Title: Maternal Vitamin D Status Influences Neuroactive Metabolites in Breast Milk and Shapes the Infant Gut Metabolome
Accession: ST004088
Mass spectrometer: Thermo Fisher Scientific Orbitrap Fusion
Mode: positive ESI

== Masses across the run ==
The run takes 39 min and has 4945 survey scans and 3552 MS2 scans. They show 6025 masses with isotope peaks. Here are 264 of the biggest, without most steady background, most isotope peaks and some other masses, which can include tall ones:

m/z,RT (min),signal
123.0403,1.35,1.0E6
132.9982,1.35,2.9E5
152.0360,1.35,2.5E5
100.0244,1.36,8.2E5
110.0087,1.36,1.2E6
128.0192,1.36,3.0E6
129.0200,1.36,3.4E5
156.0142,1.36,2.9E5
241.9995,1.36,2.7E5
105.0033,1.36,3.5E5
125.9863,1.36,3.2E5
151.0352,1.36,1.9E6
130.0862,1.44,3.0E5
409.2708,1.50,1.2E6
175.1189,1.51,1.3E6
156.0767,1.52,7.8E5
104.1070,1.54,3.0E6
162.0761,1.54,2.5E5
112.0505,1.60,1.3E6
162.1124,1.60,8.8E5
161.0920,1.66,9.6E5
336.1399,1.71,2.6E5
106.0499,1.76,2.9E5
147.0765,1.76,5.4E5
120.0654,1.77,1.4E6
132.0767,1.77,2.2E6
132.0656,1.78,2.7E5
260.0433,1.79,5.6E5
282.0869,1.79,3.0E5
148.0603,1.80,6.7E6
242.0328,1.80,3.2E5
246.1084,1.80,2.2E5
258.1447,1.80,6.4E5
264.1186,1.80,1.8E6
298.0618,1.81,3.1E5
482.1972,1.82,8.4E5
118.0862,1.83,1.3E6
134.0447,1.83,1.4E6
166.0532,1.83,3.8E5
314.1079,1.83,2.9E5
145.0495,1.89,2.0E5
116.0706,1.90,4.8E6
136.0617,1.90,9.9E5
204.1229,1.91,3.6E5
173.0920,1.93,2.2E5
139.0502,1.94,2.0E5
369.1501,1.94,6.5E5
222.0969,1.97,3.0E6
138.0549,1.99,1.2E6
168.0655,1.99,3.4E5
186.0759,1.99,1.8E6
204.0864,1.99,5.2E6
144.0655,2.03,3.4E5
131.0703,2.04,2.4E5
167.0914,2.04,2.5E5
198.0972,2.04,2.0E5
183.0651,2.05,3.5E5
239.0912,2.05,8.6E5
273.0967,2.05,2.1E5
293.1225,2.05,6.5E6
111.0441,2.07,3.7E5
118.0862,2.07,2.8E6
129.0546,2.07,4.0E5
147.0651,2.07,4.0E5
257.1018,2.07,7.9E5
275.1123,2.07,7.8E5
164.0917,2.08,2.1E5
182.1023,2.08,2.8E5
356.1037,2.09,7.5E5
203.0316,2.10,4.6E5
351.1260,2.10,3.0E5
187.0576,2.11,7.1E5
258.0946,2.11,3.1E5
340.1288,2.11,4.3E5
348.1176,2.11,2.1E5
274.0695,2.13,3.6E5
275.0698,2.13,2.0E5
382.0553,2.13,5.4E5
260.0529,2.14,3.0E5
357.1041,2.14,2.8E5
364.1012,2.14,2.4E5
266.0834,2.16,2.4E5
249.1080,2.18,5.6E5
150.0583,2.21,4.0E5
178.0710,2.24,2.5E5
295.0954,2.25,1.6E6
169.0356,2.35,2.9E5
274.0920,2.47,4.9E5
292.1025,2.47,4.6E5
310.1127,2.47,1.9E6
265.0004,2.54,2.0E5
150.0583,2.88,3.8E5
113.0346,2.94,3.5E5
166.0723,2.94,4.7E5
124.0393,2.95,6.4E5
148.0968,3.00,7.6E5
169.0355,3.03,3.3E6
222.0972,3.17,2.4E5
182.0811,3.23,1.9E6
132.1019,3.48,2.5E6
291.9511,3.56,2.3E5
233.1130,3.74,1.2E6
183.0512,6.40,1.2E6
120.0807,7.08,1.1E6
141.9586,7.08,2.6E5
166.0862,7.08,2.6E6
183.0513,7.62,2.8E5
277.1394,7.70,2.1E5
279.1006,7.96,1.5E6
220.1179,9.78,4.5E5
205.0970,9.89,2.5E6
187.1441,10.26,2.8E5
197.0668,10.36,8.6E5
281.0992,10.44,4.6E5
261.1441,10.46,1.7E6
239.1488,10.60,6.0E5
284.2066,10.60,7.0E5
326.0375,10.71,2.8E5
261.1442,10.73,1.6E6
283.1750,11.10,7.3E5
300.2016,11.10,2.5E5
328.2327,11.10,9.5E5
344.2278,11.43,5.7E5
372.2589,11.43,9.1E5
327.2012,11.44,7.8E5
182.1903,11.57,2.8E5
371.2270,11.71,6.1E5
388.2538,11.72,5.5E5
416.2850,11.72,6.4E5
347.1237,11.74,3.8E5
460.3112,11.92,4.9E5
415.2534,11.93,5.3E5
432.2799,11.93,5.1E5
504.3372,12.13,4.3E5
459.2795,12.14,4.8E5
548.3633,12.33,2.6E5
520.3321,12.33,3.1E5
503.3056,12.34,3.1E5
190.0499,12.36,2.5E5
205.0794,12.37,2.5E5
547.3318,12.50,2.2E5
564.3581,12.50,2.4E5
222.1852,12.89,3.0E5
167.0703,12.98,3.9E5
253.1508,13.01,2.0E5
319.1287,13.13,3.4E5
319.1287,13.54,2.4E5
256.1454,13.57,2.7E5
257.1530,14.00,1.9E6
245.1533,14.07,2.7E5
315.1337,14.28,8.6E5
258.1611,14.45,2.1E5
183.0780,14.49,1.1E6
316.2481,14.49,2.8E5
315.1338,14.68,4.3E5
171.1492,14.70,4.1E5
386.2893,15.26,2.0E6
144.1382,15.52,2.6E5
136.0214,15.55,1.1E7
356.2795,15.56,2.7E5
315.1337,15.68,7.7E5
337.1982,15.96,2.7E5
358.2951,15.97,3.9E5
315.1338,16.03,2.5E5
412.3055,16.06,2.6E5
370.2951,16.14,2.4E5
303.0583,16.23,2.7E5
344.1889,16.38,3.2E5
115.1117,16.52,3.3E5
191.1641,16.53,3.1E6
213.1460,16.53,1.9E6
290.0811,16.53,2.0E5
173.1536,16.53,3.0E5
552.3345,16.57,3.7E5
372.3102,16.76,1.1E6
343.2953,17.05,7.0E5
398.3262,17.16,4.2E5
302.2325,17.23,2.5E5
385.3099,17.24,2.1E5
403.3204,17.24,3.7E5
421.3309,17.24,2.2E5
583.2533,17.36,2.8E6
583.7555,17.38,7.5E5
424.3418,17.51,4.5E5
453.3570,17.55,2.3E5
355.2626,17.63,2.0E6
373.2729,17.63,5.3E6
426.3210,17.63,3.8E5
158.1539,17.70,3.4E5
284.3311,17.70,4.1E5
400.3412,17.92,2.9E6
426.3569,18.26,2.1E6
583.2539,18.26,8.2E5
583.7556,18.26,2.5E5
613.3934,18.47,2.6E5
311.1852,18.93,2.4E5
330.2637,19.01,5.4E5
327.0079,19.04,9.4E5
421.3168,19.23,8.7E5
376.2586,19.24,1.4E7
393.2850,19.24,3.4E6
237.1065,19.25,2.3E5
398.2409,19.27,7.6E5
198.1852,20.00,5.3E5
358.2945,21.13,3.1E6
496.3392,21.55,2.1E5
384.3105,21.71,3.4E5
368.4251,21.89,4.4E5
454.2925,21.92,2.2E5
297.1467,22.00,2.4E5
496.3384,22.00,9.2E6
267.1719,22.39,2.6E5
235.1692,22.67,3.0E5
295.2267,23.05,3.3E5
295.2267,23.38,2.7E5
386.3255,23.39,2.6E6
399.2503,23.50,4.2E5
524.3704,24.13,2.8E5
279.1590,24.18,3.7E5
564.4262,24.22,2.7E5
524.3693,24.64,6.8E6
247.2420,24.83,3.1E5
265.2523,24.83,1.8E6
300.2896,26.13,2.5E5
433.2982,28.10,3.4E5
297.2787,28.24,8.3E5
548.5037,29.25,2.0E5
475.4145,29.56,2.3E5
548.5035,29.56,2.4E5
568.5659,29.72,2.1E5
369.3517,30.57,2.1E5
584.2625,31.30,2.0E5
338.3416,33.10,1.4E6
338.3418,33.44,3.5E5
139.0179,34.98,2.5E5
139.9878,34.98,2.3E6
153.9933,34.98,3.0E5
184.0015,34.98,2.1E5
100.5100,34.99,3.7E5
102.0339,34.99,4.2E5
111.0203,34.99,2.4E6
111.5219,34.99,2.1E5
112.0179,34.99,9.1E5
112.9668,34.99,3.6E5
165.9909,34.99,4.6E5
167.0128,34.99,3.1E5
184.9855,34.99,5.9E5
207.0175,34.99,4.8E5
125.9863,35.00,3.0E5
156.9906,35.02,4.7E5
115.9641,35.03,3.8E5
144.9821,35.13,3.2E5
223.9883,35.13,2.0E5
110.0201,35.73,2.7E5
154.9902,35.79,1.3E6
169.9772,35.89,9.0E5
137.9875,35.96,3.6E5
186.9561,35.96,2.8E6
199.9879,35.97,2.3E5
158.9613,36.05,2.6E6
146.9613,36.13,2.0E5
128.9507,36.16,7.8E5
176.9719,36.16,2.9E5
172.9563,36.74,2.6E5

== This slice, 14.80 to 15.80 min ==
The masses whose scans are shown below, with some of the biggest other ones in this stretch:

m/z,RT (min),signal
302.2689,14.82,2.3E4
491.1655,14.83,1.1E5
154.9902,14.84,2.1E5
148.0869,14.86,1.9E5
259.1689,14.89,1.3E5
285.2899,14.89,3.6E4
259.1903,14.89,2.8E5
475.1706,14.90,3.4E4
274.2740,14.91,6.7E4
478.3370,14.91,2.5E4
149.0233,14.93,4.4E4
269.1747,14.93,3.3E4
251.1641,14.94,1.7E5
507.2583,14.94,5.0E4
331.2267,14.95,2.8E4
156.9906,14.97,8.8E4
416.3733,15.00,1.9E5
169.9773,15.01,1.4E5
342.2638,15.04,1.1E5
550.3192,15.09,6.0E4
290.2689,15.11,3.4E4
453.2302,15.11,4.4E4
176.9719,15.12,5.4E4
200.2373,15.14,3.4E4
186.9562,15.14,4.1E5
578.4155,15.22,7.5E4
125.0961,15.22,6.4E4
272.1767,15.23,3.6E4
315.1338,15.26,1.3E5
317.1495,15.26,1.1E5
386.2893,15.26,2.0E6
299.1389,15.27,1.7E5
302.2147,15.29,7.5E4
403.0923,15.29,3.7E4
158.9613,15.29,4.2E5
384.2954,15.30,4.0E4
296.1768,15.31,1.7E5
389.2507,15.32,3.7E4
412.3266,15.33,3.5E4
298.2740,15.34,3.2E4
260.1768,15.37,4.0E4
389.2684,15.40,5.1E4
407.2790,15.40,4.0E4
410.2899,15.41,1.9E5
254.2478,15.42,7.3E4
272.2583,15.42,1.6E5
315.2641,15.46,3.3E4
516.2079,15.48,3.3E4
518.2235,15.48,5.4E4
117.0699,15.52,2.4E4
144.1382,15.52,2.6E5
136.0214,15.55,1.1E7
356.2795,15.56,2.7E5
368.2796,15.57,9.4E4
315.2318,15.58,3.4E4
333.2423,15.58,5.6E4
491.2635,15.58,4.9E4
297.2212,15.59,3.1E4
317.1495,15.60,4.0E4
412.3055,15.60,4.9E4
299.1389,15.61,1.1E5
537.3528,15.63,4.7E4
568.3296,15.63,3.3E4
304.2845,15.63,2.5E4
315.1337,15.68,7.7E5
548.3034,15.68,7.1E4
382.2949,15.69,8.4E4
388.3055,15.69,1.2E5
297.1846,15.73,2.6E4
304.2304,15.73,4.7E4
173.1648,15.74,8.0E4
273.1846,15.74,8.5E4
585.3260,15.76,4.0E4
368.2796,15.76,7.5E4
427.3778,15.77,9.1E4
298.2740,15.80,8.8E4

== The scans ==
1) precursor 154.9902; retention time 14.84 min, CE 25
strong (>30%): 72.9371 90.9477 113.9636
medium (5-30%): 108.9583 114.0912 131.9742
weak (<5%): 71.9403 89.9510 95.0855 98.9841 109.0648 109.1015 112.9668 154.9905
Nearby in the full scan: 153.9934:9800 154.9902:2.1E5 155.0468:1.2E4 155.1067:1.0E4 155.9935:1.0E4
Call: Likely inorganic or metal-containing ion.

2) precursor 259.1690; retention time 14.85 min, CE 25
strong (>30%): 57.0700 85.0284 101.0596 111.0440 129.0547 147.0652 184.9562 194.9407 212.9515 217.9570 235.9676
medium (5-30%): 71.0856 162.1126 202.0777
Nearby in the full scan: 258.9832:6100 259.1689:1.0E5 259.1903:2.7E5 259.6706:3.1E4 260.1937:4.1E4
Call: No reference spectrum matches. Formula: undetermined. By mass alone: 111.0440 C6H7O2+, 101.0596 C5H9O2+, 85.0284 C4H5O2+, 71.0856 C5H11+, 57.0700 C4H9+. The spectrum may be mixed.

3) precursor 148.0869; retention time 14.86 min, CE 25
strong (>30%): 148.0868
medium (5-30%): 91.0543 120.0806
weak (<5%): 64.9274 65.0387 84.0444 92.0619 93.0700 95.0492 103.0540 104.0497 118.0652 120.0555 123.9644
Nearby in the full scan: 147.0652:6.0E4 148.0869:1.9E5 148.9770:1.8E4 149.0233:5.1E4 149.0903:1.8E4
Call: Ion formula C8H10N3+; adduct and structure open.
Peak assignments:
  65.0387 = C5H5+
  91.0543 = C7H7+
  92.0619 = C7H8+•
  93.0700 = C7H9+
  104.0497 = C7H6N+
  120.0555 = C6H6N3+
  148.0868 = precursor

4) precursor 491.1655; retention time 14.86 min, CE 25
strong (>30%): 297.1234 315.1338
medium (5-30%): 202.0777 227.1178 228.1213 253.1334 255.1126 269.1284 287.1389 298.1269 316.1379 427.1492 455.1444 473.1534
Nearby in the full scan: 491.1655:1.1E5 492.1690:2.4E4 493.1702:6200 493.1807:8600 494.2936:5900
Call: Ion formula probably C23H27N2O10+.
Peak assignments:
  227.1178 = C14H15N2O+
  253.1334 = C16H17N2O+
  255.1126 = C15H15N2O2+
  269.1284 = C16H17N2O2+
  287.1389 = C16H19N2O3+
  297.1234 = C17H17N2O3+
  315.1338 = C17H19N2O4+
  427.1492 = C22H23N2O7+
  455.1444 = C23H23N2O8+

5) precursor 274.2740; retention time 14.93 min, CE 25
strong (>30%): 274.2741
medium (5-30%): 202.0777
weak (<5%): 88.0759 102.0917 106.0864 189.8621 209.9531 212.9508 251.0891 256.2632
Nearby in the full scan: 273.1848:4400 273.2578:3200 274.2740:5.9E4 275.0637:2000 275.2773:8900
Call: Ion formula C16H36NO2+; adduct and structure open.
Peak assignments:
  88.0759 = C4H10NO+
  102.0917 = C5H12NO+
  106.0864 = C4H12NO2+
  256.2632 = C16H34NO+
  274.2741 = precursor

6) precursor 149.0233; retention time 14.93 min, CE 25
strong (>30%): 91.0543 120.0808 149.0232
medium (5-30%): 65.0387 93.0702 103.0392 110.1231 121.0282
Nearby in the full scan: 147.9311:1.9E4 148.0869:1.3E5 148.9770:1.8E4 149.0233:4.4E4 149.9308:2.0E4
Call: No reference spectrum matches. Formula: undetermined. Mass differences fit CO to 121.0282. The spectrum may be mixed.

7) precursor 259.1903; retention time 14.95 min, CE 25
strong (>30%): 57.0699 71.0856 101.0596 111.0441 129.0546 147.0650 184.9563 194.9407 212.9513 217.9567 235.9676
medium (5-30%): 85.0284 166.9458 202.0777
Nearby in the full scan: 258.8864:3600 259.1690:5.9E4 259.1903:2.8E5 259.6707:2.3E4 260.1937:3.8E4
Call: Ion C14H27O4+, likely [M+H]+ of C14H26O4; structure open.
Possible structures for C14H26O4 [M+H]+ (probability):
  0.12 Mono(2-ethylhexyl) adipate, CCCCC(CC)COC(=O)CCCCC(=O)O
  0.06 Diisobutyl adipate, CC(C)COC(=O)CCCCC(=O)OCC(C)C
  0.04 dibutyladipate, CCCCOC(=O)CCCCC(=O)OCCCC
  0.78 other
Peak assignments:
  57.0699 = C4H9+
  71.0856 = C5H11+
  85.0284 = C4H5O2+
  101.0596 = C5H9O2+
  111.0441 = C6H7O2+
  129.0546 = C6H9O3+
  147.0650 = C6H11O4+

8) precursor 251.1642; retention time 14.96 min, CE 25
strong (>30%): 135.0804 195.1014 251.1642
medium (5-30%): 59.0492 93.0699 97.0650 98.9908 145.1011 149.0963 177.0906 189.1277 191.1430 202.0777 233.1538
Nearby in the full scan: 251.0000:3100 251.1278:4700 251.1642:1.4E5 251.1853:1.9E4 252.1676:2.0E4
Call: Ion formula C15H23O3+; adduct and structure open.
Peak assignments:
  59.0492 = C3H7O+
  93.0699 = C7H9+
  97.0650 = C6H9O+
  135.0804 = C9H11O+
  145.1011 = C11H13+
  149.0963 = C10H13O+
  177.0906 = C11H13O2+
  189.1277 = C13H17O+
  191.1430 = C13H19O+
  195.1014 = C11H15O3+
  233.1538 = C15H21O2+
  251.1642 = precursor

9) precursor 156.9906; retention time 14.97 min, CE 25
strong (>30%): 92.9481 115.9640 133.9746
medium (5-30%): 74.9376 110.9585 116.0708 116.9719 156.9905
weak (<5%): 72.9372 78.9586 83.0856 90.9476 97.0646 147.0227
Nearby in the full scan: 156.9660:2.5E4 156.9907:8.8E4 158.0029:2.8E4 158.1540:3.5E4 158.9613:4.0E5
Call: Likely inorganic or metal-containing ion.

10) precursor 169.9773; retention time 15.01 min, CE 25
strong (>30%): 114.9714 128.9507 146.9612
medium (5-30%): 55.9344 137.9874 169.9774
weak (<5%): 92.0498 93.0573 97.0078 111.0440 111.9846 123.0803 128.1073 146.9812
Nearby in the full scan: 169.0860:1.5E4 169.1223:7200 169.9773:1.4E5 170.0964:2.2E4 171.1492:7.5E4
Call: Likely inorganic or metal-containing ion.

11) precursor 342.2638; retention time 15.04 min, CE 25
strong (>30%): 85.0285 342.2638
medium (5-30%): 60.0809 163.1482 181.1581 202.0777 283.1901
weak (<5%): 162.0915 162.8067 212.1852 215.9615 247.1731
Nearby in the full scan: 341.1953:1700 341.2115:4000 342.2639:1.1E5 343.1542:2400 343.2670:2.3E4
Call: Level 3: CAR 12:1 | C19H35NO4 | [M+H]+. Double-bond position and branching are not determined.
Peak assignments:
  60.0809 = C3H10N+
  85.0285 = C4H5O2+
  163.1482 = C12H19+
  181.1581 = C12H21O+
  283.1901 = C16H27O4+
  342.2638 = precursor

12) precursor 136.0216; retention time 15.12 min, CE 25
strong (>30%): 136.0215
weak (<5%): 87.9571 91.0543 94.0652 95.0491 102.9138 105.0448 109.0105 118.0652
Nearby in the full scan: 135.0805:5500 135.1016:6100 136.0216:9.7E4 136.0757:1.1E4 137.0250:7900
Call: Ion formula C7H6NS+; adduct and structure open.

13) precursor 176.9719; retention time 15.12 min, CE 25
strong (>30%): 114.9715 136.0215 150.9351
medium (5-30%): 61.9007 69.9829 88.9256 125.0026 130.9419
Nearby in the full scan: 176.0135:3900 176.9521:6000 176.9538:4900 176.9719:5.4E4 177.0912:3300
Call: Likely inorganic or metal-containing ion.

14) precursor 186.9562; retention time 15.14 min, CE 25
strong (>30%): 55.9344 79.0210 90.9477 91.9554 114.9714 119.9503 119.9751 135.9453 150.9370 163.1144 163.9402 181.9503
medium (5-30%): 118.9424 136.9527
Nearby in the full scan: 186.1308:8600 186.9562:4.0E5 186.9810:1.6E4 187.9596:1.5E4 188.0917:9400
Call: Likely inorganic or metal-containing ion.

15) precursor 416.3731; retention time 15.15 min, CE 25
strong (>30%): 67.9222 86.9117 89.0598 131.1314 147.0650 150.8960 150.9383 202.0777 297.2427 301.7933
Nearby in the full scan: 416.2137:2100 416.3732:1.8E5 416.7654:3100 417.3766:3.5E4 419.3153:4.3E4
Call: Ion formula probably C24H50NO4+. Some main peaks are unassigned, so the spectrum may be mixed.

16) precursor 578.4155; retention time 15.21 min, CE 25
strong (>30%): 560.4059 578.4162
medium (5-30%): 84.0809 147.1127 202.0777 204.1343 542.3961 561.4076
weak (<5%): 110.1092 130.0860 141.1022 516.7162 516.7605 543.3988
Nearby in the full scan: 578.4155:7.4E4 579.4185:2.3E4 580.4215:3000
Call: Ion C32H56N3O6+, likely [M+H]+ of C32H55N3O6; structure open. Class: Steroids and steroid derivatives.
Possible structures for C32H55N3O6 [M+H]+ (probability):
  0.20 CC(CCC(=O)NCC(=O)NC(CCCCN)C(=O)O)C1CCC2C3CCC4CC(O)CCC4(C)C3CC(O)C12C
  0.07 CC(CCC(=O)NCC(=O)NC(CCCCN)C(=O)O)C1CCC2C3CC(O)C4CC(O)CCC4(C)C3CCC12C (in silico)
  0.05 CC(CCC(=O)NCC(=O)NC(CCCCN)C(=O)O)C1CCC2C3C(O)CC4CC(O)CCC4(C)C3CCC12C (in silico)
  0.68 other
Peak assignments:
  84.0809 = C5H10N+
  130.0860 = C6H12NO2+
  141.1022 = C7H13N2O+
  147.1127 = C6H15N2O2+
  204.1343 = C8H18N3O3+
  542.3961 = C32H52N3O4+
  560.4059 = C32H54N3O5+
  578.4162 = precursor

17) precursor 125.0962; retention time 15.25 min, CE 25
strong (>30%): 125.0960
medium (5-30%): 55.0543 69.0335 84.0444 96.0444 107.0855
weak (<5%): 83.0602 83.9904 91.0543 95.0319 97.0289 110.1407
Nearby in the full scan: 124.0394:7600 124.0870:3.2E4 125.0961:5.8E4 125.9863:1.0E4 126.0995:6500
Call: Ion formula probably C8H13O+. The call may need more than this one scan.
Possible structures for C8H12O [M+H]+ (probability):
  0.18 3,5-Dimethyl-2-cyclohexen-1-one, CC1=CC(=O)CC(C)C1
  0.05 3,4,4-Trimethyl-2-cyclopenten-1-one, CC1=CC(=O)CC1(C)C
  0.04 3,5,5-trimethyl-2-cyclopenten-1-one, CC1=CC(=O)C(C)(C)C1
  0.04 2-methylhepta-2,5-dien-4-one, CC=CC(=O)C=C(C)C
  0.03 3,6-dimethylcyclohex-2-en-1-one, CC1=CC(=O)C(C)CC1
  0.66 other
Peak assignments:
  55.0543 = C4H7+
  69.0335 = C4H5O+
  91.0543 = C7H7+
  107.0855 = C8H11+
  125.0960 = precursor

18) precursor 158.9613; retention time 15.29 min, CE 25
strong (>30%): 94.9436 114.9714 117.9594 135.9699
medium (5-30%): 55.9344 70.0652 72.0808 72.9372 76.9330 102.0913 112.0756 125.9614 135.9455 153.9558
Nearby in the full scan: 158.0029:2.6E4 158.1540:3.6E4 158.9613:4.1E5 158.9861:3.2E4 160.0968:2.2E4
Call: Likely salt cluster ion.

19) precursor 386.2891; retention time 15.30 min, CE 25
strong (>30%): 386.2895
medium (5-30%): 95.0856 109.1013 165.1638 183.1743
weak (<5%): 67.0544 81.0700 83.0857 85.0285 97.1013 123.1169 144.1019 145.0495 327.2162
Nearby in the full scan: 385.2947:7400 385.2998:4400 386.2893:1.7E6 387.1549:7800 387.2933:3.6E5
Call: Ion C21H40NO5+, likely [M+H]+ of C21H39NO5; structure open.
Peak assignments:
  67.0544 = C5H7+
  81.0700 = C6H9+
  83.0857 = C6H11+
  85.0285 = C4H5O2+
  95.0856 = C7H11+
  97.1013 = C7H13+
  109.1013 = C8H13+
  123.1169 = C9H15+
  144.1019 = C7H14NO2+
  145.0495 = C6H9O4+
  165.1638 = C12H21+
  183.1743 = C12H23O+
  327.2162 = C18H31O5+
  386.2895 = precursor

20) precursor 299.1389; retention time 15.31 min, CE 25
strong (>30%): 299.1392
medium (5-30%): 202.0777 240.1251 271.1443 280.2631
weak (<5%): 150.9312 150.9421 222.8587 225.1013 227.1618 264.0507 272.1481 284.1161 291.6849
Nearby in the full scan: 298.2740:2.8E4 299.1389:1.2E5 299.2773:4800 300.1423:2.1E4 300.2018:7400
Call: Ion formula probably C17H19N2O3+.

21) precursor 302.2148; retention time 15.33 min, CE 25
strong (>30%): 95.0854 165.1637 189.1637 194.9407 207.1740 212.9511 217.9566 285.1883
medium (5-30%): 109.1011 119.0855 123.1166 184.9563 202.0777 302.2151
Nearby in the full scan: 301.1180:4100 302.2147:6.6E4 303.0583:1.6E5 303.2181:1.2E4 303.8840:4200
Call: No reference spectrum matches. Formula: undetermined. Mass differences fit NH3 to 285.1883. By mass alone: 165.1637 C12H21+, 123.1166 C9H15+, 109.1011 C8H13+, 95.0854 C7H11+.

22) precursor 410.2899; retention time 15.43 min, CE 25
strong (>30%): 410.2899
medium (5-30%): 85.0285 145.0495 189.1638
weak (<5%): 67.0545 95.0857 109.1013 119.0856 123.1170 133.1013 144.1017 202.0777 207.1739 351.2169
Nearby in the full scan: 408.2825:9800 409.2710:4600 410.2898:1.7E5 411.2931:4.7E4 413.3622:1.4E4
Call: CAR 16:3;O, C23H39NO5, [M+H]+; acylcarnitine by its class-specific fragments.
Peak assignments:
  67.0545 = C5H7+
  85.0285 = C4H5O2+
  95.0857 = C7H11+
  109.1013 = C8H13+
  119.0856 = C9H11+
  123.1170 = C9H15+
  133.1013 = C10H13+
  144.1017 = C7H14NO2+
  145.0495 = C6H9O4+
  189.1638 = C14H21+
  207.1739 = C14H23O+
  351.2169 = C20H31O5+
  410.2899 = precursor

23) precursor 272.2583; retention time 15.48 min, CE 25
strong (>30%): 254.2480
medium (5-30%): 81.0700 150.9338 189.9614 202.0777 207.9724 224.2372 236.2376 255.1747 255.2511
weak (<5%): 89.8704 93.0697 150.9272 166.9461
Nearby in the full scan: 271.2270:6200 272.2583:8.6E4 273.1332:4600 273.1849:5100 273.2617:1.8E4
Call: Ion C16H34NO2+, likely [M+H]+ of C16H33NO2; structure open. A better scan would help confirm this.
Peak assignments:
  81.0700 = C6H9+
  93.0697 = C7H9+
  224.2372 = C15H30N+
  236.2376 = C16H30N+
  254.2480 = C16H32NO+

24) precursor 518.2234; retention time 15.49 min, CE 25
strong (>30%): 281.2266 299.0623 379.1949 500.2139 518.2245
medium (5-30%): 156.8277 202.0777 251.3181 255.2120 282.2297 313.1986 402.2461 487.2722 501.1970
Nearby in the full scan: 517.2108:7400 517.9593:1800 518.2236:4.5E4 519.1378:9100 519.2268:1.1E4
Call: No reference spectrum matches. Formula: undetermined. Mass differences fit NH3 to 501.1970, H2O to 500.2139.

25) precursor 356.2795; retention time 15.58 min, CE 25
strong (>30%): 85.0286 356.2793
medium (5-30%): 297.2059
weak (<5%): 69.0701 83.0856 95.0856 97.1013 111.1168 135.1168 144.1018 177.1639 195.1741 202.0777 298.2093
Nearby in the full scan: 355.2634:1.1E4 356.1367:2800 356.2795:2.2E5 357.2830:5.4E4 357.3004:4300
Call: Level 3: CAR 13:1 | C20H37NO4 | [M+H]+.
Peak assignments:
  83.0856 = C6H11+
  85.0286 = C4H5O2+
  97.1013 = C7H13+
  144.1018 = C7H14NO2+
  297.2059 = C17H29O4+
  356.2793 = precursor

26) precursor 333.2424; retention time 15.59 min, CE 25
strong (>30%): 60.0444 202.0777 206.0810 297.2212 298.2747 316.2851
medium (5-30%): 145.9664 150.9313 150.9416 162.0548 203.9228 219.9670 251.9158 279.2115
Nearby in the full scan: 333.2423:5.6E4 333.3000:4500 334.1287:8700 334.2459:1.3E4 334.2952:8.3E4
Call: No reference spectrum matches. Formula: undetermined. Mass differences fit 2 H2O to 297.2212, 3 H2O to 279.2115. By mass alone: 60.0444 C2H6NO+.

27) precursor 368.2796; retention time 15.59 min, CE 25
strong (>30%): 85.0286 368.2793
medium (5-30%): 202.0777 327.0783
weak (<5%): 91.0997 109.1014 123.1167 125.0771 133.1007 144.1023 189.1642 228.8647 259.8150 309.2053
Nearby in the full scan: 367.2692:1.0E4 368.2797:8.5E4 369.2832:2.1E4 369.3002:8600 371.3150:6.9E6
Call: Lipid: CAR 14:2 (C21H37NO4, [M+H]+).
Peak assignments:
  85.0286 = C4H5O2+
  109.1014 = C8H13+
  123.1167 = C9H15+
  133.1007 = C10H13+
  144.1023 = C7H14NO2+
  189.1642 = C14H21+
  309.2053 = C18H29O4+
  368.2793 = precursor

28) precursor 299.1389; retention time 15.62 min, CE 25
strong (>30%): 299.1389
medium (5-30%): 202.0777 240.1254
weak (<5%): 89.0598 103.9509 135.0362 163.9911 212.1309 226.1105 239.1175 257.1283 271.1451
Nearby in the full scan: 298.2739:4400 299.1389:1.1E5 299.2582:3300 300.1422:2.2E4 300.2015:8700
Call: Ion formula probably C17H19N2O3+.
Peak assignments:
  212.1309 = C14H16N2+•
  226.1105 = C14H14N2O+•
  239.1175 = C15H15N2O+
  240.1254 = C15H16N2O+•
  257.1283 = C15H17N2O2+
  299.1389 = precursor

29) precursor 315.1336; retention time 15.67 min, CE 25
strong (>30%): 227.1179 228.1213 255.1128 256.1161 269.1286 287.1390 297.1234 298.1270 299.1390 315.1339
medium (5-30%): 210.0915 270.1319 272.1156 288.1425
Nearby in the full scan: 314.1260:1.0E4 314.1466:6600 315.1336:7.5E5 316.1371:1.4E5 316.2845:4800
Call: Ion C17H19N2O4+, likely [M+H]+ of C17H18N2O4; structure open. Class: Tetrapyrroles and derivatives.
Possible structures for C17H18N2O4 [M+H]+ (probability):
  0.18 C=CC1=C(C)C(=O)NC1=Cc1[nH]c(C=O)c(CCC(=O)O)c1C
  0.09 C=CC1=C(C)C(=Cc2[nH]c(C=O)c(CCC(=O)O)c2C)NC1=O
  0.73 other
Peak assignments:
  210.0915 = C14H12NO+
  227.1179 = C14H15N2O+
  255.1128 = C15H15N2O2+
  269.1286 = C16H17N2O2+
  272.1156 = C15H16N2O3+•
  287.1390 = C16H19N2O3+
  297.1234 = C17H17N2O3+
  315.1339 = precursor

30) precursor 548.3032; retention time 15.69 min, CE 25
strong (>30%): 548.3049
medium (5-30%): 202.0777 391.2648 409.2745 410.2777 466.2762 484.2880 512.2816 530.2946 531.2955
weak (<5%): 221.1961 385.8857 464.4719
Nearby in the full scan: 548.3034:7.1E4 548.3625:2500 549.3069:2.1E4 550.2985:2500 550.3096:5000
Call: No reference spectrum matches. Formula: undetermined. Mass differences fit 2 H2O to 512.2816, CH2O2 + H2O to 484.2880.

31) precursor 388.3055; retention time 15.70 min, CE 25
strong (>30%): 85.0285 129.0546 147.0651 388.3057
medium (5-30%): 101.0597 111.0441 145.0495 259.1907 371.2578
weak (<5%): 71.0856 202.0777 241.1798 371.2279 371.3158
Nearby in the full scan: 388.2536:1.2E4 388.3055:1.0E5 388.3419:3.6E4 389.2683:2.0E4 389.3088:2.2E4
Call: acylcarnitine; CAR 14:0;O; C21H41NO5; [M+H]+.
Peak assignments:
  71.0856 = C5H11+
  85.0285 = C4H5O2+
  101.0597 = C5H9O2+
  111.0441 = C6H7O2+
  129.0546 = C6H9O3+
  145.0495 = C6H9O4+
  147.0651 = C6H11O4+
  241.1798 = C14H25O3+
  259.1907 = C14H27O4+
  388.3057 = precursor

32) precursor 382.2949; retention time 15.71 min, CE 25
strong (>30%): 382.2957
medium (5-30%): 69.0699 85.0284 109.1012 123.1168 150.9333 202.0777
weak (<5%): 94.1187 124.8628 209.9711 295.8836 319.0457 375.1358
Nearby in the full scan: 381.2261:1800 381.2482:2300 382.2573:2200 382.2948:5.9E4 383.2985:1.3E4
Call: Ion formula C22H40NO4+; adduct and structure open.
Peak assignments:
  69.0699 = C5H9+
  85.0284 = C4H5O2+
  109.1012 = C8H13+
  123.1168 = C9H15+
  382.2957 = precursor

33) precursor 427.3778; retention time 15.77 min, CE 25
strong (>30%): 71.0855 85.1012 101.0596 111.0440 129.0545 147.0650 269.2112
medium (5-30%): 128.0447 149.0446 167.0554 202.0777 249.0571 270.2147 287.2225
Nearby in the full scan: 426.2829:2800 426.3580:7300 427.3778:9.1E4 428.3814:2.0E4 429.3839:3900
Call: Ion C26H51O4+, likely [M+H]+ of C26H50O4; structure open. Class: Fatty Acyls.
Possible structures for C26H50O4 [M+H]+ (probability):
  0.21 bis(8-methylnonyl) hexanedioate, CC(C)CCCCCCCOC(=O)CCCCC(=O)OCCCCCCCC(C)C
  0.05 didecyl hexanedioate, CCCCCCCCCCOC(=O)CCCCC(=O)OCCCCCCCCCC
  0.04 CC(C)CCCC(C)CCOC(=O)CCCCC(=O)OCCC(C)CCCC(C)C (in silico)
  0.04 bis(5-methyl-2-propan-2-ylhexyl) hexanedioate, CC(C)CCC(COC(=O)CCCCC(=O)OCC(CCC(C)C)C(C)C)C(C)C
  0.04 bis(2-ethyloctyl) hexanedioate, CCCCCCC(CC)COC(=O)CCCCC(=O)OCC(CC)CCCCCC
  0.62 other
Peak assignments:
  71.0855 = C5H11+
  85.1012 = C6H13+
  101.0596 = C5H9O2+
  111.0440 = C6H7O2+
  129.0545 = C6H9O3+
  147.0650 = C6H11O4+
  269.2112 = C16H29O3+
  287.2225 = C16H31O4+

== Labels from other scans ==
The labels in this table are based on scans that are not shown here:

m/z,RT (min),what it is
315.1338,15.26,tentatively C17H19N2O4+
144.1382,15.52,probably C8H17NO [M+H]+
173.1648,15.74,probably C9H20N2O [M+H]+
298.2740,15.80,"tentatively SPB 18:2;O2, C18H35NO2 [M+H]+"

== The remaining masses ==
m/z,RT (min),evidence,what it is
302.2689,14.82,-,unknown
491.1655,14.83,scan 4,tentatively C23H27N2O10+
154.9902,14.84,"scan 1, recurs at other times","probably an inorganic or metal-containing ion (perhaps background, or a peak's tail)"
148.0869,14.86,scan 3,C8H10N3+
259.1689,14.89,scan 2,unknown
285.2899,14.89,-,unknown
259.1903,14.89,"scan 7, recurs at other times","probably C14H26O4 [M+H]+ (perhaps background, or a peak's tail)"
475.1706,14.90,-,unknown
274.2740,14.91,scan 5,C16H36NO2+
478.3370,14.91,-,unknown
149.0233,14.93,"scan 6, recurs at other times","unknown (perhaps background, or a peak's tail)"
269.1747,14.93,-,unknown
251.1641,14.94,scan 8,C15H23O3+
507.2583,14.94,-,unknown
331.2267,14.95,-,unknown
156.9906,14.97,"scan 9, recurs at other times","probably an inorganic or metal-containing ion (perhaps background, or a peak's tail)"
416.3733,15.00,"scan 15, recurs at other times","tentatively C24H50NO4+ (the spectrum may be mixed) (perhaps background, or a peak's tail)"
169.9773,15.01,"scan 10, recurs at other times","probably an inorganic or metal-containing ion (perhaps background, or a peak's tail)"
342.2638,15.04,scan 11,"CAR 12:1, C19H35NO4 [M+H]+"
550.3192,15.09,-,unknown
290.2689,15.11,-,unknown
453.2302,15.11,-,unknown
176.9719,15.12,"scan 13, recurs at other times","probably an inorganic or metal-containing ion (perhaps background, or a peak's tail)"
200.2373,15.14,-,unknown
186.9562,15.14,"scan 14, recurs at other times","probably an inorganic or metal-containing ion (perhaps background, or a peak's tail)"
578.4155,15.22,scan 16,probably C32H55N3O6 [M+H]+
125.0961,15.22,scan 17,tentatively C8H13O+
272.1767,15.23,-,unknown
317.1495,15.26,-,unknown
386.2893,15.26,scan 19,probably C21H39NO5 [M+H]+
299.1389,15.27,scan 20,tentatively C17H19N2O3+
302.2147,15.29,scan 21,unknown
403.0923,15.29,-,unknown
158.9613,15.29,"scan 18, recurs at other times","probably a salt cluster ion (perhaps background, or a peak's tail)"
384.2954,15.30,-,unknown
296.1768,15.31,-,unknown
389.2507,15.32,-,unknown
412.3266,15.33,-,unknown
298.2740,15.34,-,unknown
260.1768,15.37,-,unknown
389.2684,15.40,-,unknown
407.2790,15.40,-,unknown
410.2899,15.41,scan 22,"CAR 16:3;O, C23H39NO5 [M+H]+"
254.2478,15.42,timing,probably [M+H-H2O]+ of the molecule that gives 272.2583 (C16H33NO2)
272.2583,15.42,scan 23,probably C16H33NO2 [M+H]+
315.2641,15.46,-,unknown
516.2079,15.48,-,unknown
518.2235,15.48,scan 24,unknown
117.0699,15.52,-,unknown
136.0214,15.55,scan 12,probably C7H6NS+
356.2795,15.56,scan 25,"CAR 13:1, C20H37NO4 [M+H]+"
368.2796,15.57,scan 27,"CAR 14:2, C21H37NO4 [M+H]+"
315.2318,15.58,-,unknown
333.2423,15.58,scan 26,unknown
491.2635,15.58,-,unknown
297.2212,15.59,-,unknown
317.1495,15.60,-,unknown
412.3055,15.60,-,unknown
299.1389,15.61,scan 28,tentatively C17H19N2O3+
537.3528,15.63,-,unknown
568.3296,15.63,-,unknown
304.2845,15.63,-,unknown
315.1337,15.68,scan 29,probably C17H18N2O4 [M+H]+
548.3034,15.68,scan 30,unknown
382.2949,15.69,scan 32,C22H40NO4+
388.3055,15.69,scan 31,"CAR 14:0;O, C21H41NO5 [M+H]+"
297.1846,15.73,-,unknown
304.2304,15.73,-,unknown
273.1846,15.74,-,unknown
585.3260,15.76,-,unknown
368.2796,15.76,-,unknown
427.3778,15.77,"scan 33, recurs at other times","probably C26H50O4 [M+H]+ (perhaps background, or a peak's tail)"

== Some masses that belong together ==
- At 15.42 min, 2 masses probably come from one molecule, C16H33NO2: 272.2583 [M+H]+ and 254.2478 [M+H-H2O]+.